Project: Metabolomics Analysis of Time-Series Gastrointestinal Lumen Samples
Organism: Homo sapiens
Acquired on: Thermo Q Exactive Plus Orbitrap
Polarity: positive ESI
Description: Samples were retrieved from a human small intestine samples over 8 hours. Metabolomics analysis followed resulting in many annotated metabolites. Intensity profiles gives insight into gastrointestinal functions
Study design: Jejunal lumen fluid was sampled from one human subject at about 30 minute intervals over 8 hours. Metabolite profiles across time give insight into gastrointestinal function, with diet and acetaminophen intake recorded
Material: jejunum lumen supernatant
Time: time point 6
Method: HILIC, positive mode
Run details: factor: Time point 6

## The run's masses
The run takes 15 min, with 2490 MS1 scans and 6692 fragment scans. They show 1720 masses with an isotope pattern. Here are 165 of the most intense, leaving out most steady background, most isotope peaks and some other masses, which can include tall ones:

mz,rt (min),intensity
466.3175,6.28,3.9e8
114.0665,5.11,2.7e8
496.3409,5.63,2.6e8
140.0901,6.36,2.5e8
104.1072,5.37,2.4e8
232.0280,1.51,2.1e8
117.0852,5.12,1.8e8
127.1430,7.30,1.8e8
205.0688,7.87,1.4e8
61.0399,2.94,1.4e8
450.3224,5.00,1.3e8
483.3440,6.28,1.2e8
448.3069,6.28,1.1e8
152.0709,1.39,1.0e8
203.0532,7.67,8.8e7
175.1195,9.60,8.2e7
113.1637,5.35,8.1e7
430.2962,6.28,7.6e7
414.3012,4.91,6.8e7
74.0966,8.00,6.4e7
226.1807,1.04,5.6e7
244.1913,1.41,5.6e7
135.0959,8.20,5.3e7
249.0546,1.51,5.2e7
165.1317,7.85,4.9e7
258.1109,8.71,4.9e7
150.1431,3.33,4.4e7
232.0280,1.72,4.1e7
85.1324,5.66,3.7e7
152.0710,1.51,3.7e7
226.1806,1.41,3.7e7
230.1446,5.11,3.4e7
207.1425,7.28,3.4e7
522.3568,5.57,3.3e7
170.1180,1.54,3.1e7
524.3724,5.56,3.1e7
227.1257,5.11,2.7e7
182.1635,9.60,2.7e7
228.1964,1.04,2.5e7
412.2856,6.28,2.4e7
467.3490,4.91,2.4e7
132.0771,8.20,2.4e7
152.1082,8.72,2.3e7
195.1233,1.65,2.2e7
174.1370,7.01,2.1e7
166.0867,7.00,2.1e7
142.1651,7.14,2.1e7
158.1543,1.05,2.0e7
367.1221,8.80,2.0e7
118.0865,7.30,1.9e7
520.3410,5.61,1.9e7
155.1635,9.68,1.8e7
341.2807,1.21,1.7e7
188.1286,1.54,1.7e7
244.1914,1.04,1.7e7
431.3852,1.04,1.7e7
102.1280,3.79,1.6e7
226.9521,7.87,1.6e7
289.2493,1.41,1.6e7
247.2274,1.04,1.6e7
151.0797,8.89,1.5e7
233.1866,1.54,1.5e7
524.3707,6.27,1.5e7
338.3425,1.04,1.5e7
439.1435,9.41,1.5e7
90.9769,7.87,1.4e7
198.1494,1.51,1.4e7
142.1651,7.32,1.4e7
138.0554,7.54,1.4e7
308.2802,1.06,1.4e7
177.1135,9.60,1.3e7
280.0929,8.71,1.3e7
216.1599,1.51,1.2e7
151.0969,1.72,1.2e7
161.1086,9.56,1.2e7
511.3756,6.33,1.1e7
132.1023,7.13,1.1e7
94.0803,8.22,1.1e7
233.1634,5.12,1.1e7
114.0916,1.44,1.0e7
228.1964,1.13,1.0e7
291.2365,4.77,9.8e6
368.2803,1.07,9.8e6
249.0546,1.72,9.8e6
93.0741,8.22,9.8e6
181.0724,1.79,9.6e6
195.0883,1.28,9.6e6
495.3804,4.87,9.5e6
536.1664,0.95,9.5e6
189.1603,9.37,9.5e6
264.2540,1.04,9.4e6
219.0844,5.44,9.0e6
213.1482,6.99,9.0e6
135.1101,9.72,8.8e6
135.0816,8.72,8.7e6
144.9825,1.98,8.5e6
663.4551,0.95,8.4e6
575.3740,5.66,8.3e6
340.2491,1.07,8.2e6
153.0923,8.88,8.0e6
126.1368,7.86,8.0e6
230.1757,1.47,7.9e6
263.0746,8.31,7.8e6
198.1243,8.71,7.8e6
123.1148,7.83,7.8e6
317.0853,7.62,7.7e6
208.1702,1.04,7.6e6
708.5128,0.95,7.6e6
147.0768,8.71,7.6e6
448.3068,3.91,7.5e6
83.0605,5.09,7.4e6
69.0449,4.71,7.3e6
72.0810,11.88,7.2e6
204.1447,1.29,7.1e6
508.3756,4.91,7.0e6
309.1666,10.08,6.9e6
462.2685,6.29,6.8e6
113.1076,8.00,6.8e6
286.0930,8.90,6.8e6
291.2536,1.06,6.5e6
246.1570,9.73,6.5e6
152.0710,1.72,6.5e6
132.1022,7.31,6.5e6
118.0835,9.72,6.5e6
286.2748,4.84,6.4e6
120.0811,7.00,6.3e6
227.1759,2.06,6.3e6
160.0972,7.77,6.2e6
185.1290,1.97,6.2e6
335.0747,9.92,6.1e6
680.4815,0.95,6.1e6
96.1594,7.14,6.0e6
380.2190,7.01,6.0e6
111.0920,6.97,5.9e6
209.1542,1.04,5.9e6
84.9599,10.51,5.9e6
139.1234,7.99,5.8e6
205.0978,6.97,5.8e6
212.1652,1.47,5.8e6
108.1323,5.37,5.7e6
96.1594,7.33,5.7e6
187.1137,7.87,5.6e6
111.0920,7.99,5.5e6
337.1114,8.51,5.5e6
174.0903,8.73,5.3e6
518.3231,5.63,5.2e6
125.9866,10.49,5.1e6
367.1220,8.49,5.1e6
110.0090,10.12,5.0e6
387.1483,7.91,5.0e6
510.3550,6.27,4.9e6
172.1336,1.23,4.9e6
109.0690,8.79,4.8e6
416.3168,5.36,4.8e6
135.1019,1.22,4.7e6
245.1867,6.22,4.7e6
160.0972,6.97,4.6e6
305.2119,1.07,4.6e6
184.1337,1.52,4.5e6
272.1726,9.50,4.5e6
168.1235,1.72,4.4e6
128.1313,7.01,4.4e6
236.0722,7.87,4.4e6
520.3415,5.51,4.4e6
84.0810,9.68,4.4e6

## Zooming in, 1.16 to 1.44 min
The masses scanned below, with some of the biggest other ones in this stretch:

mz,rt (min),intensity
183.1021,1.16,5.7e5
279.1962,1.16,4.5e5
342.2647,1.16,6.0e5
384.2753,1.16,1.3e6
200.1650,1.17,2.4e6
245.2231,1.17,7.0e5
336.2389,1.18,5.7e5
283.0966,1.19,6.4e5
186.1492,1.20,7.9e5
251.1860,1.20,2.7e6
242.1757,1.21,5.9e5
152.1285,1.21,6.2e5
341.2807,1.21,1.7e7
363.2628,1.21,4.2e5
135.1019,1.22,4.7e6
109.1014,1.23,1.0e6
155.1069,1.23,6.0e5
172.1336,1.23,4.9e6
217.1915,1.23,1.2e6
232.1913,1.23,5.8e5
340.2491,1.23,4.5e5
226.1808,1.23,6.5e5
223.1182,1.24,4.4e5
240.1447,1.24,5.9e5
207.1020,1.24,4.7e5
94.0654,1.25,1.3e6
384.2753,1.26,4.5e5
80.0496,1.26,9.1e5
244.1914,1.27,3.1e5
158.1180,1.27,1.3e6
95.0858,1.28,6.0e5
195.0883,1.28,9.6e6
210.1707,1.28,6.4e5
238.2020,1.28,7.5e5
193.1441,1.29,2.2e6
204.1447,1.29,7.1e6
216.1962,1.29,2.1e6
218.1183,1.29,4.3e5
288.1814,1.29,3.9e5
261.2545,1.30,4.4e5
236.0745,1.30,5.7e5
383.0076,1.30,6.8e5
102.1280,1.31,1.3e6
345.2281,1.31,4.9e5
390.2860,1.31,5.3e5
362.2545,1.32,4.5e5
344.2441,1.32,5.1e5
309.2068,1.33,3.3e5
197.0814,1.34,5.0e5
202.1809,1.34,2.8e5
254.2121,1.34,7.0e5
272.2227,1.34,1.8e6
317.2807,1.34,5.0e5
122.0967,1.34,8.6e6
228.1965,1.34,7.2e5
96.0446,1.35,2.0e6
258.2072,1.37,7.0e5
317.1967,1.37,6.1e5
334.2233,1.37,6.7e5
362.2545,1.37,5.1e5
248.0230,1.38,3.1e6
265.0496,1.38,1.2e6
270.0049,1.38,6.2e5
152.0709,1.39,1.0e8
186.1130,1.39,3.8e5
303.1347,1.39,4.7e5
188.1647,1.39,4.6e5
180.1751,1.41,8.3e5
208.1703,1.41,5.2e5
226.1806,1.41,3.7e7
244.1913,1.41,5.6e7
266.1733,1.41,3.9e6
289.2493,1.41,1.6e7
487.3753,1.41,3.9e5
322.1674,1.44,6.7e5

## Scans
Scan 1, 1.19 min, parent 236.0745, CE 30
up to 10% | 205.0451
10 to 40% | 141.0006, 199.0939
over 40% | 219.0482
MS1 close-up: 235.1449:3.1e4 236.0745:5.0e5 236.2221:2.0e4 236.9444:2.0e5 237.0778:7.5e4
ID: Ion formula C12H14NO2S+; adduct and structure open. Estimated probability 0.92.
Assigned peaks: 141.0006: C6H5O2S+ loss of C6H9N; 219.0482: C12H11O2S+ loss of NH3

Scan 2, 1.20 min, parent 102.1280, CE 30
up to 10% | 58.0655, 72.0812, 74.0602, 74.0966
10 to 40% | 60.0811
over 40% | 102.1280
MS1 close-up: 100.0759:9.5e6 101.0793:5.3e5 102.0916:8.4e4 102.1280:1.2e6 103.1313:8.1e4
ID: Ion formula C6H16N+; adduct and structure open. Estimated probability 1.00. Likely class: Organonitrogen compounds.
Assigned peaks: 58.0655: C3H8N+ loss of C3H8; 60.0811: C3H10N+ loss of C3H6; 74.0966: C4H12N+ loss of C2H4; 102.1280: C6H16N+ precursor

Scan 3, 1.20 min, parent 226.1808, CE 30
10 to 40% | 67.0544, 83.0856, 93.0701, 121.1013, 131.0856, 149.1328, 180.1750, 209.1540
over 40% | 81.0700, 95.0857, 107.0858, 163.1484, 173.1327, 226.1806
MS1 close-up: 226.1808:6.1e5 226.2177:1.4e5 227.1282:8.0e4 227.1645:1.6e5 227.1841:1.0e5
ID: Ion formula C13H24NO2+; adduct and structure open. Estimated probability 0.99.
Assigned peaks: 67.0544: C5H7+; 81.0700: C6H9+; 83.0856: C6H11+; 93.0701: C7H9+; 95.0857: C7H11+; 107.0858: C8H11+; 121.1013: C9H13+; 131.0856: C10H11+; 149.1328: C11H17+ loss of C2H7NO2; 163.1484: C12H19+ loss of CH5NO2; 173.1327: C13H17+ loss of 2 H2O + NH3; 180.1750: C12H22N+ loss of CH2O2; 209.1540: C13H21O2+ loss of NH3; 226.1806: C13H24NO2+ precursor

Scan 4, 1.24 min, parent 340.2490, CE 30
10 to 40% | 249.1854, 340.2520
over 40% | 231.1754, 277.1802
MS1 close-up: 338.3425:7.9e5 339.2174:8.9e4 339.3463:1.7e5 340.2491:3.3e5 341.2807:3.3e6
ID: Ion formula C19H34NO4+; adduct and structure open. Estimated probability 0.99.
Assigned peaks: 231.1754: C16H23O+; 249.1854: C16H25O2+ loss of C3H9NO2; 277.1802: C17H25O3+; 340.2520: C19H34NO4+ precursor

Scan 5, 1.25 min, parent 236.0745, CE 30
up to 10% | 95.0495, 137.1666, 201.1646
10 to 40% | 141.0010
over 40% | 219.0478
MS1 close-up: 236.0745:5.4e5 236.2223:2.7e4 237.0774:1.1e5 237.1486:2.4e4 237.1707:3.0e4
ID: C12H10O2S, seen as [M+NH4]+; assigned to Diphenylsulfone, O=S(=O)(c1ccccc1)c1ccccc1. Estimated probability 0.95. Likely class: Benzene and substituted derivatives.
Candidates for C12H10O2S [M+NH4]+, with the chance of each: Diphenylsulfone, O=S(=O)(c1ccccc1)c1ccccc1 (95%); none of these (5%)
Assigned peaks: 95.0495: C6H7O+; 141.0010: C6H5O2S+ (*S(=O)(=O)c1ccccc1); 219.0478: C12H11O2S+ loss of NH3

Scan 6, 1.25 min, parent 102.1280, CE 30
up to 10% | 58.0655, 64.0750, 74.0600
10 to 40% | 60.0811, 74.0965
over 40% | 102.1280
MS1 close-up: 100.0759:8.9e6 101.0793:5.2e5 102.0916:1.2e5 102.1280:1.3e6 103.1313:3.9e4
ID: Ion formula C6H16N+; adduct and structure open. Estimated probability 1.00. Likely class: Organonitrogen compounds.
Assigned peaks: 58.0655: C3H8N+ loss of C3H8; 60.0811: C3H10N+ loss of C3H6; 74.0965: C4H12N+ loss of C2H4; 102.1280: C6H16N+ precursor

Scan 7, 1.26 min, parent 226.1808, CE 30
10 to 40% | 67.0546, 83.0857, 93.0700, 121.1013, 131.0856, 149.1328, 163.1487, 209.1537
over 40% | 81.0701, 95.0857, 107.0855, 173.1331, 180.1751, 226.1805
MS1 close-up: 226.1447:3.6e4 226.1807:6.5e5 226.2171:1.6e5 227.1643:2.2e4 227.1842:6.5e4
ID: Level 3: related to the [M+H-H2O]+ ion of Brassylic acid, O=C(O)CCCCCCCCCCCC(=O)O, with +HN -O (-0.9840 Da). 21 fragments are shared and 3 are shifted. That gives C13H24NO2+. The scaffold is a hypothesis.
Assigned peaks: 81.0701: C6H9+; 83.0857: C6H11+; 93.0700: C7H9+; 95.0857: C7H11+; 107.0855: C8H11+; 121.1013: C9H13+; 131.0856: C10H11+; 149.1328: C11H17+ loss of C2H7NO2; 163.1487: C12H19+ loss of CH5NO2; 173.1331: C13H17+ loss of 2 H2O + NH3; 180.1751: C12H22N+ loss of CH2O2; 209.1537: C13H21O2+ loss of NH3; 226.1805: C13H24NO2+ precursor

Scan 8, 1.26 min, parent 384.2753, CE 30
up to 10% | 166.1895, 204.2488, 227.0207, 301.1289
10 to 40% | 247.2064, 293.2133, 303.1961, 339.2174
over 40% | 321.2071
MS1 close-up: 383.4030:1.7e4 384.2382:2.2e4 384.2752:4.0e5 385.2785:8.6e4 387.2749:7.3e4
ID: Best ion formula, uncertain: C21H38NO5+. Estimated probability 0.83.
Assigned peaks: 247.2064: C17H27O+; 303.1961: C19H27O3+; 321.2071: C19H29O4+; 339.2174: C19H31O5+ loss of C2H7N

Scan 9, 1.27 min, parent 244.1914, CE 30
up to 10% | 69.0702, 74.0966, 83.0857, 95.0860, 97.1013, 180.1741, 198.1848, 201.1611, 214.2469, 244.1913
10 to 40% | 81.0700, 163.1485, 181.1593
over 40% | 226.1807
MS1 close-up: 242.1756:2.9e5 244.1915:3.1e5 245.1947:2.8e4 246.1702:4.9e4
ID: C13H26NO3+; most likely C13H25NO3 as [M+H]+. No structure assigned. Estimated probability 0.94. Likely class: Fatty Acyls.
Candidates for C13H25NO3 [M+H]+, with the chance of each: 13-amino-13-oxotridecanoic acid, NC(=O)CCCCCCCCCCCC(=O)O (in silico) (21%); none of these (79%)
Assigned peaks: 69.0702: C5H9+; 74.0966: C4H12N+; 81.0700: C6H9+; 83.0857: C6H11+; 95.0860: C7H11+; 97.1013: C7H13+; 163.1485: C12H19+; 181.1593: C12H21O+ loss of CH5NO2; 198.1848: C12H24NO+ loss of CH2O2; 226.1807: C13H24NO2+ loss of H2O; 244.1913: C13H26NO3+ precursor

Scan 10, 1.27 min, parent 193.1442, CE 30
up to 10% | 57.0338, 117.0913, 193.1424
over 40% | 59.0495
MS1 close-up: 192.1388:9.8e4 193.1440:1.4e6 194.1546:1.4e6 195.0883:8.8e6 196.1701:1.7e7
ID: C9H21O4+; most likely C9H20O4 as [M+H]+. No structure assigned. Estimated probability 0.98. Likely class: Organooxygen compounds.
Candidates for C9H20O4 [M+H]+, with the chance of each: 2-[2-(2-hydroxypropoxy)propoxy]propan-1-ol, CC(O)COC(C)COC(C)CO (11%); 3-[3-(3-hydroxypropoxy)propoxy]propan-1-ol, OCCCOCCCOCCCO (11%); 1-[2-(2-hydroxypropoxy)propoxy]propan-2-ol, CC(O)COCC(C)OCC(C)O (5%); none of these (73%)
Assigned peaks: 57.0338: C3H5O+; 59.0495: C3H7O+; 117.0913: C6H13O2+ loss of C3H8O2; 193.1424: C9H21O4+ precursor

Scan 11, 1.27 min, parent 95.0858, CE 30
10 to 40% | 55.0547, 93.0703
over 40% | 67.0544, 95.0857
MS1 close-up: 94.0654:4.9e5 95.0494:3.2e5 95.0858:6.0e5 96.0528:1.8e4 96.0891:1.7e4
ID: Ion formula C7H11+; adduct and structure open. Estimated probability 0.99.
Assigned peaks: 55.0547: C4H7+ loss of C3H4; 67.0544: C5H7+ loss of C2H4; 95.0857: C7H11+ precursor

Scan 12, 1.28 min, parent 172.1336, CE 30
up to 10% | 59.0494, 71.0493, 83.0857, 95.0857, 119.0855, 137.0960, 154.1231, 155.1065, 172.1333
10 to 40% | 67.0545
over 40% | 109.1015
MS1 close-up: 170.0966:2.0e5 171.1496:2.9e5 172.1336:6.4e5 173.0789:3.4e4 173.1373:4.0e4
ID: C9H18NO2+; most likely C9H14O2 as [M+NH4]+. No structure assigned. Estimated probability 0.81.
Assigned peaks: 67.0545: C5H7+; 83.0857: C6H11+ loss of C3H7NO2; 95.0857: C7H11+ loss of C2H7NO2; 109.1015: C8H13+ loss of CH5NO2; 119.0855: C9H11+ loss of 2 H2O + NH3; 137.0960: C9H13O+ loss of H2O + NH3; 154.1231: C9H16NO+ loss of H2O; 155.1065: C9H15O2+ loss of NH3; 172.1333: C9H18NO2+ precursor

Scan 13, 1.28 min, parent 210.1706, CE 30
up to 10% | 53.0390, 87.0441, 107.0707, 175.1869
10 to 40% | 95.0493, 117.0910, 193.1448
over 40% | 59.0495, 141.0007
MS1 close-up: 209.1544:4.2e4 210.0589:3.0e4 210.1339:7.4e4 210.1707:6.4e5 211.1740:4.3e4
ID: Elutes with scan 10, and together they fit one molecule, C9H20O4, as [M+H]+ there and [M+NH4]+ here. So this ion is probably C9H24NO4+.
Assigned peaks: 53.0390: C4H5+; 59.0495: C3H7O+; 87.0441: C4H7O2+; 95.0493: C6H7O+; 107.0707: C4H11O3+; 117.0910: C6H13O2+; 193.1448: C9H21O4+ loss of NH3

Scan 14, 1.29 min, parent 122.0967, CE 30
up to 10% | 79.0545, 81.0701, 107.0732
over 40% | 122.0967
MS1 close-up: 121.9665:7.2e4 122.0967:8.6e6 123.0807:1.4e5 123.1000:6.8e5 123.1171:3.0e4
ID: Ion formula C8H12N+; adduct and structure open. Estimated probability 1.00.
Assigned peaks: 79.0545: C6H7+ loss of C2H5N; 81.0701: C6H9+ loss of C2H3N; 107.0732: C7H9N+•; 122.0967: C8H12N+ precursor

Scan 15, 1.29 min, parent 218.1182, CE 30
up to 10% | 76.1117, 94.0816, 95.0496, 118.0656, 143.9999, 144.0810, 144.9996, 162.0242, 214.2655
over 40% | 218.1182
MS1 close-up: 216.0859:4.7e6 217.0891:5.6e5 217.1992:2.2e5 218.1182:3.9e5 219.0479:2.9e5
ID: Ion formula C13H16NO2+; adduct and structure open. Estimated probability 0.93.
Assigned peaks: 95.0496: C6H7O+; 118.0656: C8H8N+; 144.0810: C10H10N+ loss of C3H6O2; 218.1182: C13H16NO2+ precursor

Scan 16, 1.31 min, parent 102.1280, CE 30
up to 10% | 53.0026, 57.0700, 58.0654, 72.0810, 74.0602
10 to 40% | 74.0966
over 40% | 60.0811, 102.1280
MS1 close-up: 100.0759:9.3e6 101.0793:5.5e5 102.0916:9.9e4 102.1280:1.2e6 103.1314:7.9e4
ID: Ion formula C6H16N+; adduct and structure open. Estimated probability 1.00. Likely class: Organonitrogen compounds.
Assigned peaks: 58.0654: C3H8N+ loss of C3H8; 60.0811: C3H10N+ loss of C3H6; 74.0966: C4H12N+ loss of C2H4; 102.1280: C6H16N+ precursor

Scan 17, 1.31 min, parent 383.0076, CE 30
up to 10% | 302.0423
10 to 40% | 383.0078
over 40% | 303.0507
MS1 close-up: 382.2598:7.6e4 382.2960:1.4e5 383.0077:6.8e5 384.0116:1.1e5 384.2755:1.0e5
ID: C15H11O10S+; most likely C15H10O10S as [M+H]+. No structure assigned. Estimated probability 0.98. Likely class: Flavonoids.
Candidates for C15H10O10S [M+H]+, with the chance of each: Quercetin 3-O-sulfate, O=c1c(OS(=O)(=O)O)c(-c2ccc(O)c(O)c2)oc2cc(O)cc(O)c12 (43%); O=c1c(O)c(-c2ccc(OS(=O)(=O)O)c(O)c2)oc2cc(O)cc(O)c12 (12%); quercetin 3'-sulfate, O=c1c(O)c(-c2ccc(O)c(OS(=O)(=O)O)c2)oc2cc(O)cc(O)c12 (6%); Quercetin 7-O-sulfate, O=c1c(O)c(-c2ccc(O)c(O)c2)oc2cc(OS(=O)(=O)O)cc(O)c12 (3%); none of these (36%)
Assigned peaks: 303.0507: C15H11O7+ loss of SO3; 383.0078: C15H11O10S+ precursor

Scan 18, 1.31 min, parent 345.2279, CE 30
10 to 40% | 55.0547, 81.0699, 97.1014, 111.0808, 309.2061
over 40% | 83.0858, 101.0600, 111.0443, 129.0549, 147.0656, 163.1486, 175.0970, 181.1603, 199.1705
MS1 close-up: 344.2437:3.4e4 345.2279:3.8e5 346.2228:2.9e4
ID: C18H33O6+; most likely C18H32O6 as [M+H]+. No structure assigned. Estimated probability 0.96.
Candidates for C18H32O6 [M+H]+, with the chance of each: O=C(O)CCCCCCCCCCCOC(=O)CCCCC(=O)O (in silico) (12%); none of these (88%)
Assigned peaks: 55.0547: C4H7+; 81.0699: C6H9+; 83.0858: C6H11+; 97.1014: C7H13+; 101.0600: C5H9O2+; 111.0443: C6H7O2+; 111.0808: C7H11O+; 129.0549: C6H9O3+; 147.0656: C6H11O4+; 163.1486: C12H19+; 175.0970: C8H15O4+; 199.1705: C12H23O2+; 309.2061: C18H29O4+ loss of 2 H2O

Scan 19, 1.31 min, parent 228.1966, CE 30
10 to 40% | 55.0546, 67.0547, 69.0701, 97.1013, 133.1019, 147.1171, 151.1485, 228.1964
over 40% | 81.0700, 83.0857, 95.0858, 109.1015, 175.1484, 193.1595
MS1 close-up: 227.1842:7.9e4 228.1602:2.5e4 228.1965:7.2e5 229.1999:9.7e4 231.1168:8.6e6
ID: Ion formula C13H26NO2+; adduct and structure open. Estimated probability 1.00. Likely class: Fatty Acyls.
Assigned peaks: 55.0546: C4H7+; 67.0547: C5H7+; 69.0701: C5H9+; 81.0700: C6H9+; 83.0857: C6H11+; 95.0858: C7H11+; 97.1013: C7H13+; 109.1015: C8H13+; 133.1019: C10H13+; 147.1171: C11H15+; 151.1485: C11H19+ loss of C2H7NO2; 175.1484: C13H19+ loss of 2 H2O + NH3; 193.1595: C13H21O+ loss of H2O + NH3; 228.1964: C13H26NO2+ precursor

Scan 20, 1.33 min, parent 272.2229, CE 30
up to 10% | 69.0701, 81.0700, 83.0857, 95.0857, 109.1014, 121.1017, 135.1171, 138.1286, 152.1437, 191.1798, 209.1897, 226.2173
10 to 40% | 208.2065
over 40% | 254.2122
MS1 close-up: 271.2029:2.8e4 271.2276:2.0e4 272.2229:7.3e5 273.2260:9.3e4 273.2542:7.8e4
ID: C15H30NO3+; most likely C15H29NO3 as [M+H]+. No structure assigned. Estimated probability 0.97.
Candidates for C15H29NO3 [M+H]+, with the chance of each: 15-amino-15-oxopentadecanoic acid, NC(=O)CCCCCCCCCCCCCC(=O)O (in silico) (16%); none of these (84%)
Assigned peaks: 81.0700: C6H9+; 83.0857: C6H11+; 95.0857: C7H11+; 109.1014: C8H13+; 121.1017: C9H13+; 135.1171: C10H15+; 138.1286: C9H16N+; 152.1437: C10H18N+; 191.1798: C14H23+; 208.2065: C14H26N+ loss of CH2O2 + H2O; 209.1897: C14H25O+ loss of CH5NO2; 254.2122: C15H28NO2+ loss of H2O

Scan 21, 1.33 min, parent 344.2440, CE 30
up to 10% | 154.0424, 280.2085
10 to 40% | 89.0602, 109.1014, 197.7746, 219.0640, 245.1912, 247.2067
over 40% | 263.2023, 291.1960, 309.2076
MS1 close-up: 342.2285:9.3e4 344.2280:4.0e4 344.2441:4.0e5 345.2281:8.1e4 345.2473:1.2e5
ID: C18H34NO5+; most likely C18H30O5 as [M+NH4]+. No structure assigned. Estimated probability 0.98.
Candidates for C18H30O5 [M+NH4]+, with the chance of each: 3-[3-(2-carboxyethyl)-2-oxocyclododecyl]propanoic acid, O=C(O)CCC1CCCCCCCCCC(CCC(=O)O)C1=O (6%); 2-[(2-hydroxy-5-oxo-2H-furan-3-yl)methyl]tridecanoic acid, CCCCCCCCCCCC(CC1=CC(=O)OC1O)C(=O)O (4%); Gloeosporone, CCCCCC1CCCCCC2CC(=O)C(O)(CCC(=O)O1)O2 (3%); 5-oxo-2-(2-oxotridecan-3-yl)oxolane-2-carboxylic acid, CCCCCCCCCCC(C(C)=O)C1(C(=O)O)CCC(=O)O1 (3%); none of these (84%)
Assigned peaks: 109.1014: C8H13+; 245.1912: C17H25O+; 247.2067: C17H27O+; 291.1960: C18H27O3+ loss of 2 H2O + NH3; 309.2076: C18H29O4+ loss of H2O + NH3

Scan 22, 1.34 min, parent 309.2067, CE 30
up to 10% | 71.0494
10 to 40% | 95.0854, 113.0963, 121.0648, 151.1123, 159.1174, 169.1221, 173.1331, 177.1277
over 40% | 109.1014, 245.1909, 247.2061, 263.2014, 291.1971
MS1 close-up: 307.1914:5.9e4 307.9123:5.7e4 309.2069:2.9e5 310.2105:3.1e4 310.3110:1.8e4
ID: Comes out with scan 18, whose fragments include this mass, so it may be a piece broken off in the ion source. From this scan alone: Ion formula C18H29O4+; adduct and structure open. Estimated probability 0.94.
Assigned peaks: 71.0494: C4H7O+; 95.0854: C7H11+; 109.1014: C8H13+; 113.0963: C7H13O+; 121.0648: C8H9O+; 151.1123: C10H15O+; 159.1174: C12H15+; 169.1221: C10H17O2+; 173.1331: C13H17+; 177.1277: C12H17O+; 245.1909: C17H25O+ loss of CH2O2 + H2O; 247.2061: C17H27O+ loss of CH2O3; 263.2014: C17H27O2+ loss of CH2O2; 291.1971: C18H27O3+ loss of H2O

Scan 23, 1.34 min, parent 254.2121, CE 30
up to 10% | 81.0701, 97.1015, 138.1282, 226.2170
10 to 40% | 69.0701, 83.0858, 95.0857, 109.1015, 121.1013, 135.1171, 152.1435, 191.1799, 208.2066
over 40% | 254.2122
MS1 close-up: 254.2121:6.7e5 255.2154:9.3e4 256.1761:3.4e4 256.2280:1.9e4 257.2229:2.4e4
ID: Comes out with scan 20, and the two masses fit one molecule, C15H29NO3, as [M+H]+ there and [M+H-H2O]+ here. That would make the ion C15H28NO2+.
Assigned peaks: 69.0701: C5H9+; 81.0701: C6H9+; 83.0858: C6H11+; 95.0857: C7H11+; 97.1015: C7H13+; 109.1015: C8H13+; 121.1013: C9H13+; 135.1171: C10H15+; 138.1282: C9H16N+; 152.1435: C10H18N+; 191.1799: C14H23+ loss of CH5NO2; 208.2066: C14H26N+ loss of CH2O2; 226.2170: C14H28NO+ loss of CO; 254.2122: C15H28NO2+ precursor

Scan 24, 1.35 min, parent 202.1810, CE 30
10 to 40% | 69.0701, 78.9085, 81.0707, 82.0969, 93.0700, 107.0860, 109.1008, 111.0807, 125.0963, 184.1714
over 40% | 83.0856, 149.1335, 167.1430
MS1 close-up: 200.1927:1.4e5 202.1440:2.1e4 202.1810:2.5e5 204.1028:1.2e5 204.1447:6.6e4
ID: Ion formula C11H24NO2+; adduct and structure open. Estimated probability 0.99.
Assigned peaks: 69.0701: C5H9+; 81.0707: C6H9+; 83.0856: C6H11+; 93.0700: C7H9+; 107.0860: C8H11+; 109.1008: C8H13+; 111.0807: C7H11O+; 125.0963: C8H13O+; 149.1335: C11H17+ loss of 2 H2O + NH3; 167.1430: C11H19O+ loss of H2O + NH3

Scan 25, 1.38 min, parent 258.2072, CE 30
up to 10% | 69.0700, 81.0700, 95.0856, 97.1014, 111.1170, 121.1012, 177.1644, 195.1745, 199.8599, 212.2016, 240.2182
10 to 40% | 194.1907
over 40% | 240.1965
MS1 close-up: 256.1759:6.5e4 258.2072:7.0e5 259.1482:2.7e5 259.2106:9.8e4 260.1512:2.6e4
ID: C14H28NO3+; most likely C14H27NO3 as [M+H]+. No structure assigned. Estimated probability 0.98. Likely class: Fatty Acyls.
Candidates for C14H27NO3 [M+H]+, with the chance of each: 14-amino-14-oxotetradecanoic acid, NC(=O)CCCCCCCCCCCCC(=O)O (in silico) (12%); 14-amino-7-oxotetradecanoic acid, NCCCCCCCC(=O)CCCCCC(=O)O (6%); none of these (82%)
Assigned peaks: 95.0856: C7H11+; 121.1012: C9H13+; 177.1644: C13H21+; 194.1907: C13H24N+ loss of CH2O2 + H2O; 240.1965: C14H26NO2+ loss of H2O

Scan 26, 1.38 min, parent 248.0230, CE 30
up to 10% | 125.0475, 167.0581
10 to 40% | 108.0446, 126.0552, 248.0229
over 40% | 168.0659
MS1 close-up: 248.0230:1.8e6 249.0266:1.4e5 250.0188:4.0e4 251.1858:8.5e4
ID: Ion formula C8H10NO6S+; adduct and structure open. Estimated probability 1.00. Likely class: Organic sulfuric acids and derivatives.
Assigned peaks: 108.0446: C6H6NO+; 126.0552: C6H8NO2+; 168.0659: C8H10NO3+ loss of SO3; 248.0229: C8H10NO6S+ precursor

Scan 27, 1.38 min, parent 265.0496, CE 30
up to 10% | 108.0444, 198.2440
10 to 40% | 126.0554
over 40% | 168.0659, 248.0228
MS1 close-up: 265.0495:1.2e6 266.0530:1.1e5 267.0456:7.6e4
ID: Elutes with scan 26, and the two masses fit one molecule, C8H9NO6S, as [M+H]+ there and [M+NH4]+ here. So this ion is probably C8H13N2O6S+.
Candidates for C8H9NO6S [M+NH4]+, with the chance of each: (5-acetamido-2-hydroxyphenyl) hydrogen sulfate, CC(=O)Nc1ccc(O)c(OS(=O)(=O)O)c1 (17%); CC(=O)Nc1ccc(OS(=O)(=O)O)c(O)c1 (in silico) (11%); 4-(acetylamino)-3-hydroxyphenyl hydrogen sulfate, CC(=O)Nc1ccc(OS(=O)(=O)O)cc1O (5%); none of these (67%)
Assigned peaks: 126.0554: C6H8NO2+; 168.0659: C8H10NO3+ loss of H3NO3S; 248.0228: C8H10NO6S+ loss of NH3

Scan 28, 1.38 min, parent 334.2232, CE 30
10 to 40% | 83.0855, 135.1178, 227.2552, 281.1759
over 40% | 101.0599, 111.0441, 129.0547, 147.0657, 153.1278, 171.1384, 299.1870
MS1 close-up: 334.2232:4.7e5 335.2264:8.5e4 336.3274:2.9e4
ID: Ion formula C16H32NO6+; adduct and structure open. Estimated probability 1.00.
Assigned peaks: 83.0855: C6H11+; 101.0599: C5H9O2+; 111.0441: C6H7O2+; 129.0547: C6H9O3+; 135.1178: C10H15+; 147.0657: C6H11O4+; 153.1278: C10H17O+; 171.1384: C10H19O2+; 281.1759: C16H25O4+ loss of 2 H2O + NH3; 299.1870: C16H27O5+ loss of H2O + NH3

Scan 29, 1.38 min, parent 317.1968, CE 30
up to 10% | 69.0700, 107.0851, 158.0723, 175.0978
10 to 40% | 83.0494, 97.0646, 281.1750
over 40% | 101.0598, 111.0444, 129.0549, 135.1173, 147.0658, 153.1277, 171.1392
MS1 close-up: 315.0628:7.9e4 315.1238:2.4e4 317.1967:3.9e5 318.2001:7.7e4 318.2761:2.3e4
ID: C16H29O6+; most likely C16H28O6 as [M+H]+. No structure assigned. Estimated probability 0.96.
Assigned peaks: 69.0700: C5H9+; 83.0494: C5H7O+; 97.0646: C6H9O+; 101.0598: C5H9O2+; 107.0851: C8H11+; 111.0444: C6H7O2+; 129.0549: C6H9O3+; 135.1173: C10H15+; 147.0658: C6H11O4+; 153.1277: C10H17O+; 171.1392: C10H19O2+; 175.0978: C8H15O4+; 281.1750: C16H25O4+ loss of 2 H2O

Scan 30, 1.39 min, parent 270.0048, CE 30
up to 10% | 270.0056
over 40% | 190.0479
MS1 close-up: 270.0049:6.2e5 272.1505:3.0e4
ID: Appears at about the same time as scan 27, and together they fit one molecule, C8H9NO6S, as [M+NH4]+ there and [M+Na]+ here. So this ion is probably C8H9NNaO6S+.
Assigned peaks: 190.0479: C8H9NNaO3+ loss of SO3; 270.0056: C8H9NNaO6S+ precursor

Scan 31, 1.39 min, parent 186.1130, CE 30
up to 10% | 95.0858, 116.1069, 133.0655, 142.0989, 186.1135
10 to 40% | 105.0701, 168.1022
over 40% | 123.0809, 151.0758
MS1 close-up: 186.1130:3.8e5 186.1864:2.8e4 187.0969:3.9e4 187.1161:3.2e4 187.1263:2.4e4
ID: Ion formula C9H16NO3+; adduct and structure open. Estimated probability 1.00.
Assigned peaks: 95.0858: C7H11+ loss of C2H5NO3; 105.0701: C8H9+; 123.0809: C8H11O+ loss of CH5NO2; 151.0758: C9H11O2+ loss of H2O + NH3; 168.1022: C9H14NO2+ loss of H2O; 186.1135: C9H16NO3+ precursor

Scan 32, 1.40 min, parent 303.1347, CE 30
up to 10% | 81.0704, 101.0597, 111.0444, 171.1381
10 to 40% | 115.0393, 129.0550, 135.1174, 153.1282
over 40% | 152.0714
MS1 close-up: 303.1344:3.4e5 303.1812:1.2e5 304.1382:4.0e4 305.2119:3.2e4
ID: Ion formula C16H19N2O4+; adduct and structure open. This ion alone may not settle the call. Estimated probability 0.93.
Assigned peaks: 81.0704: C6H9+; 101.0597: C5H9O2+; 111.0444: C6H7O2+; 115.0393: C5H7O3+; 129.0550: C6H9O3+; 135.1174: C10H15+; 152.0714: C8H10NO2+

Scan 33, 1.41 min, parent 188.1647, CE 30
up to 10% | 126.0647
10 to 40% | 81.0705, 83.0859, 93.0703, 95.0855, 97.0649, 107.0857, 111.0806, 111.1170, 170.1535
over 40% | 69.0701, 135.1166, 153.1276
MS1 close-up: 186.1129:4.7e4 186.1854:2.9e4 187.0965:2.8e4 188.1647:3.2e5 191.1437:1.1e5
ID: Ion formula C10H22NO2+; adduct and structure open. Estimated probability 1.00.
Assigned peaks: 69.0701: C5H9+; 81.0705: C6H9+; 83.0859: C6H11+; 93.0703: C7H9+; 95.0855: C7H11+; 97.0649: C6H9O+; 107.0857: C8H11+; 111.0806: C7H11O+; 111.1170: C8H15+ loss of C2H7NO2; 135.1166: C10H15+ loss of 2 H2O + NH3; 153.1276: C10H17O+ loss of H2O + NH3; 170.1535: C10H20NO+ loss of H2O

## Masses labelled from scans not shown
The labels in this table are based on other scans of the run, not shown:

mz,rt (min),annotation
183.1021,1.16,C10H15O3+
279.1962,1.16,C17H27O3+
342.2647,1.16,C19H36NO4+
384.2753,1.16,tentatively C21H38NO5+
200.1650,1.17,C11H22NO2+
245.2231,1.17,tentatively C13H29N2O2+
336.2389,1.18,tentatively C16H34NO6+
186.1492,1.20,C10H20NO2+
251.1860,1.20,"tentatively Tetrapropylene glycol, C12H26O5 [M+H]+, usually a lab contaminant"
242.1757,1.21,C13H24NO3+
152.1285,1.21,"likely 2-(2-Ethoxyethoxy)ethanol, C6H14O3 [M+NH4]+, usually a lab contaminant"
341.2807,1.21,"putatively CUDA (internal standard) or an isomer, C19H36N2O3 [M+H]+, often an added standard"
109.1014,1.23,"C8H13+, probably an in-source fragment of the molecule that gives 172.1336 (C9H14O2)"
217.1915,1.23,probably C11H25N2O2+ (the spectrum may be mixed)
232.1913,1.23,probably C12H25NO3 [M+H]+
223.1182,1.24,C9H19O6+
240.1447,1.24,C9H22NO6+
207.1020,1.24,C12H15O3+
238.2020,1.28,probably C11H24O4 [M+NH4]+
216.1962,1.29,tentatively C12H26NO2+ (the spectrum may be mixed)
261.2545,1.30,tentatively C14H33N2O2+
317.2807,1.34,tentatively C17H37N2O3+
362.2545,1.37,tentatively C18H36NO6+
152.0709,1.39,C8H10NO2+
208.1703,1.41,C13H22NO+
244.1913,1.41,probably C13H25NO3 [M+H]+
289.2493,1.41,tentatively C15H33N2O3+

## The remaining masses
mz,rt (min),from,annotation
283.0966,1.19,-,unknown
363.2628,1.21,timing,"probably [M+Na]+ of the molecule that gives 341.2807 (putatively CUDA (internal standard) or an isomer), often an added standard"
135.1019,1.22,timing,"probably [M+H]+ of the molecule that gives 152.1285 (likely 2-(2-Ethoxyethoxy)ethanol), usually a lab contaminant"
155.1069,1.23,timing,probably [M+H]+ of the molecule that gives 172.1336 (C9H14O2)
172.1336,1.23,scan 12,probably C9H14O2 [M+NH4]+
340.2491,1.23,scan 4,C19H34NO4+
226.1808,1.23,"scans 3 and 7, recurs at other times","C13H24NO2+ (perhaps background, or a peak's tail)"
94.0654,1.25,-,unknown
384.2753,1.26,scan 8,tentatively C21H38NO5+
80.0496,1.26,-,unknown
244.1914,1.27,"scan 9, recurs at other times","probably C13H25NO3 [M+H]+ (perhaps background, or a peak's tail)"
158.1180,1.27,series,"likely a PEG-type polymer or detergent, one of a series with steps of C2H4O"
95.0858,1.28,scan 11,C7H11+
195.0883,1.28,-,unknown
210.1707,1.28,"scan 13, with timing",probably [M+NH4]+ of the molecule that gives 193.1441 (C9H20O4)
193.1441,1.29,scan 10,probably C9H20O4 [M+H]+
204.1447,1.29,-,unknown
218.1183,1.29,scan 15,C13H16NO2+
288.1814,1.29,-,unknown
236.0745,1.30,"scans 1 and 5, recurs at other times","Diphenylsulfone, C12H10O2S [M+NH4]+, usually a lab contaminant (perhaps background, or a peak's tail)"
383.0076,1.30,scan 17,probably C15H10O10S [M+H]+
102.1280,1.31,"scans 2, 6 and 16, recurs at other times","C6H16N+ (perhaps background, or a peak's tail)"
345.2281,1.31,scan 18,probably C18H32O6 [M+H]+
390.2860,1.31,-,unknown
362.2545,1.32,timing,probably [M+NH4]+ of the molecule that gives 345.2281 (C18H32O6)
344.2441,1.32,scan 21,probably C18H30O5 [M+NH4]+
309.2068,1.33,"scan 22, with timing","C18H29O4+, probably an in-source fragment of the molecule that gives 345.2281 (C18H32O6)"
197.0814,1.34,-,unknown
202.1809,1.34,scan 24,C11H24NO2+
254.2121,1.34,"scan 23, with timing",probably [M+H-H2O]+ of the molecule that gives 272.2227 (C15H29NO3)
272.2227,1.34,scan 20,probably C15H29NO3 [M+H]+
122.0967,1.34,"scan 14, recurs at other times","C8H12N+ (perhaps background, or a peak's tail)"
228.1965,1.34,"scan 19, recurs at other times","C13H26NO2+ (perhaps background, or a peak's tail)"
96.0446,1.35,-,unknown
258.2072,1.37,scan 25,probably C14H27NO3 [M+H]+
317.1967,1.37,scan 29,probably C16H28O6 [M+H]+
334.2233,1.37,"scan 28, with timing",probably [M+NH4]+ of the molecule that gives 317.1967 (C16H28O6)
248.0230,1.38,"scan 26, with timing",probably [M+H]+ of the molecule that gives 265.0496 (C8H9NO6S)
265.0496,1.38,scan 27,probably C8H9NO6S [M+NH4]+
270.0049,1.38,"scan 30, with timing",probably [M+Na]+ of the molecule that gives 265.0496 (C8H9NO6S)
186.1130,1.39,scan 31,C9H16NO3+
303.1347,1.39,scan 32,probably C16H19N2O4+
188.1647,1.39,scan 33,C10H22NO2+
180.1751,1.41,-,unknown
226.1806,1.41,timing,probably [M+H-H2O]+ of the molecule that gives 244.1913 (C13H25NO3)
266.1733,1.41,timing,probably [M+Na]+ of the molecule that gives 244.1913 (C13H25NO3)
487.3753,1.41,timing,probably [2M+H]+ of the molecule that gives 244.1913 (C13H25NO3)
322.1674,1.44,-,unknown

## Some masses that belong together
- At 1.21 min, 2 masses probably come from one molecule, putatively CUDA (internal standard) or an isomer (C19H36N2O3), often an added standard: 341.2807 [M+H]+ and 363.2628 [M+Na]+.
- At 1.21 min, 2 masses probably come from one molecule, likely 2-(2-Ethoxyethoxy)ethanol (C6H14O3), usually a lab contaminant: 152.1285 [M+NH4]+ and 135.1019 [M+H]+.
- At 1.23 min, 3 masses probably come from one molecule, C9H14O2: 172.1336 [M+NH4]+, 155.1069 [M+H]+ and 109.1014 fragment.
- At 1.29 min, 2 masses probably come from one molecule, C9H20O4: 193.1441 [M+H]+ and 210.1707 [M+NH4]+.
- At 1.31 min, 3 masses probably come from one molecule, C18H32O6: 345.2281 [M+H]+, 362.2545 [M+NH4]+ and 309.2068 fragment.
- At 1.34 min, 2 masses probably come from one molecule, C15H29NO3: 272.2227 [M+H]+ and 254.2121 [M+H-H2O]+.
- At 1.37 min, 2 masses probably come from one molecule, C16H28O6: 317.1967 [M+H]+ and 334.2233 [M+NH4]+.
- At 1.38 min, 3 masses probably come from one molecule, C8H9NO6S: 265.0496 [M+NH4]+, 248.0230 [M+H]+ and 270.0049 [M+Na]+.
- At 1.41 min, 4 masses probably come from one molecule, C13H25NO3: 244.1913 [M+H]+, 266.1733 [M+Na]+, 226.1806 [M+H-H2O]+ and 487.3753 [2M+H]+.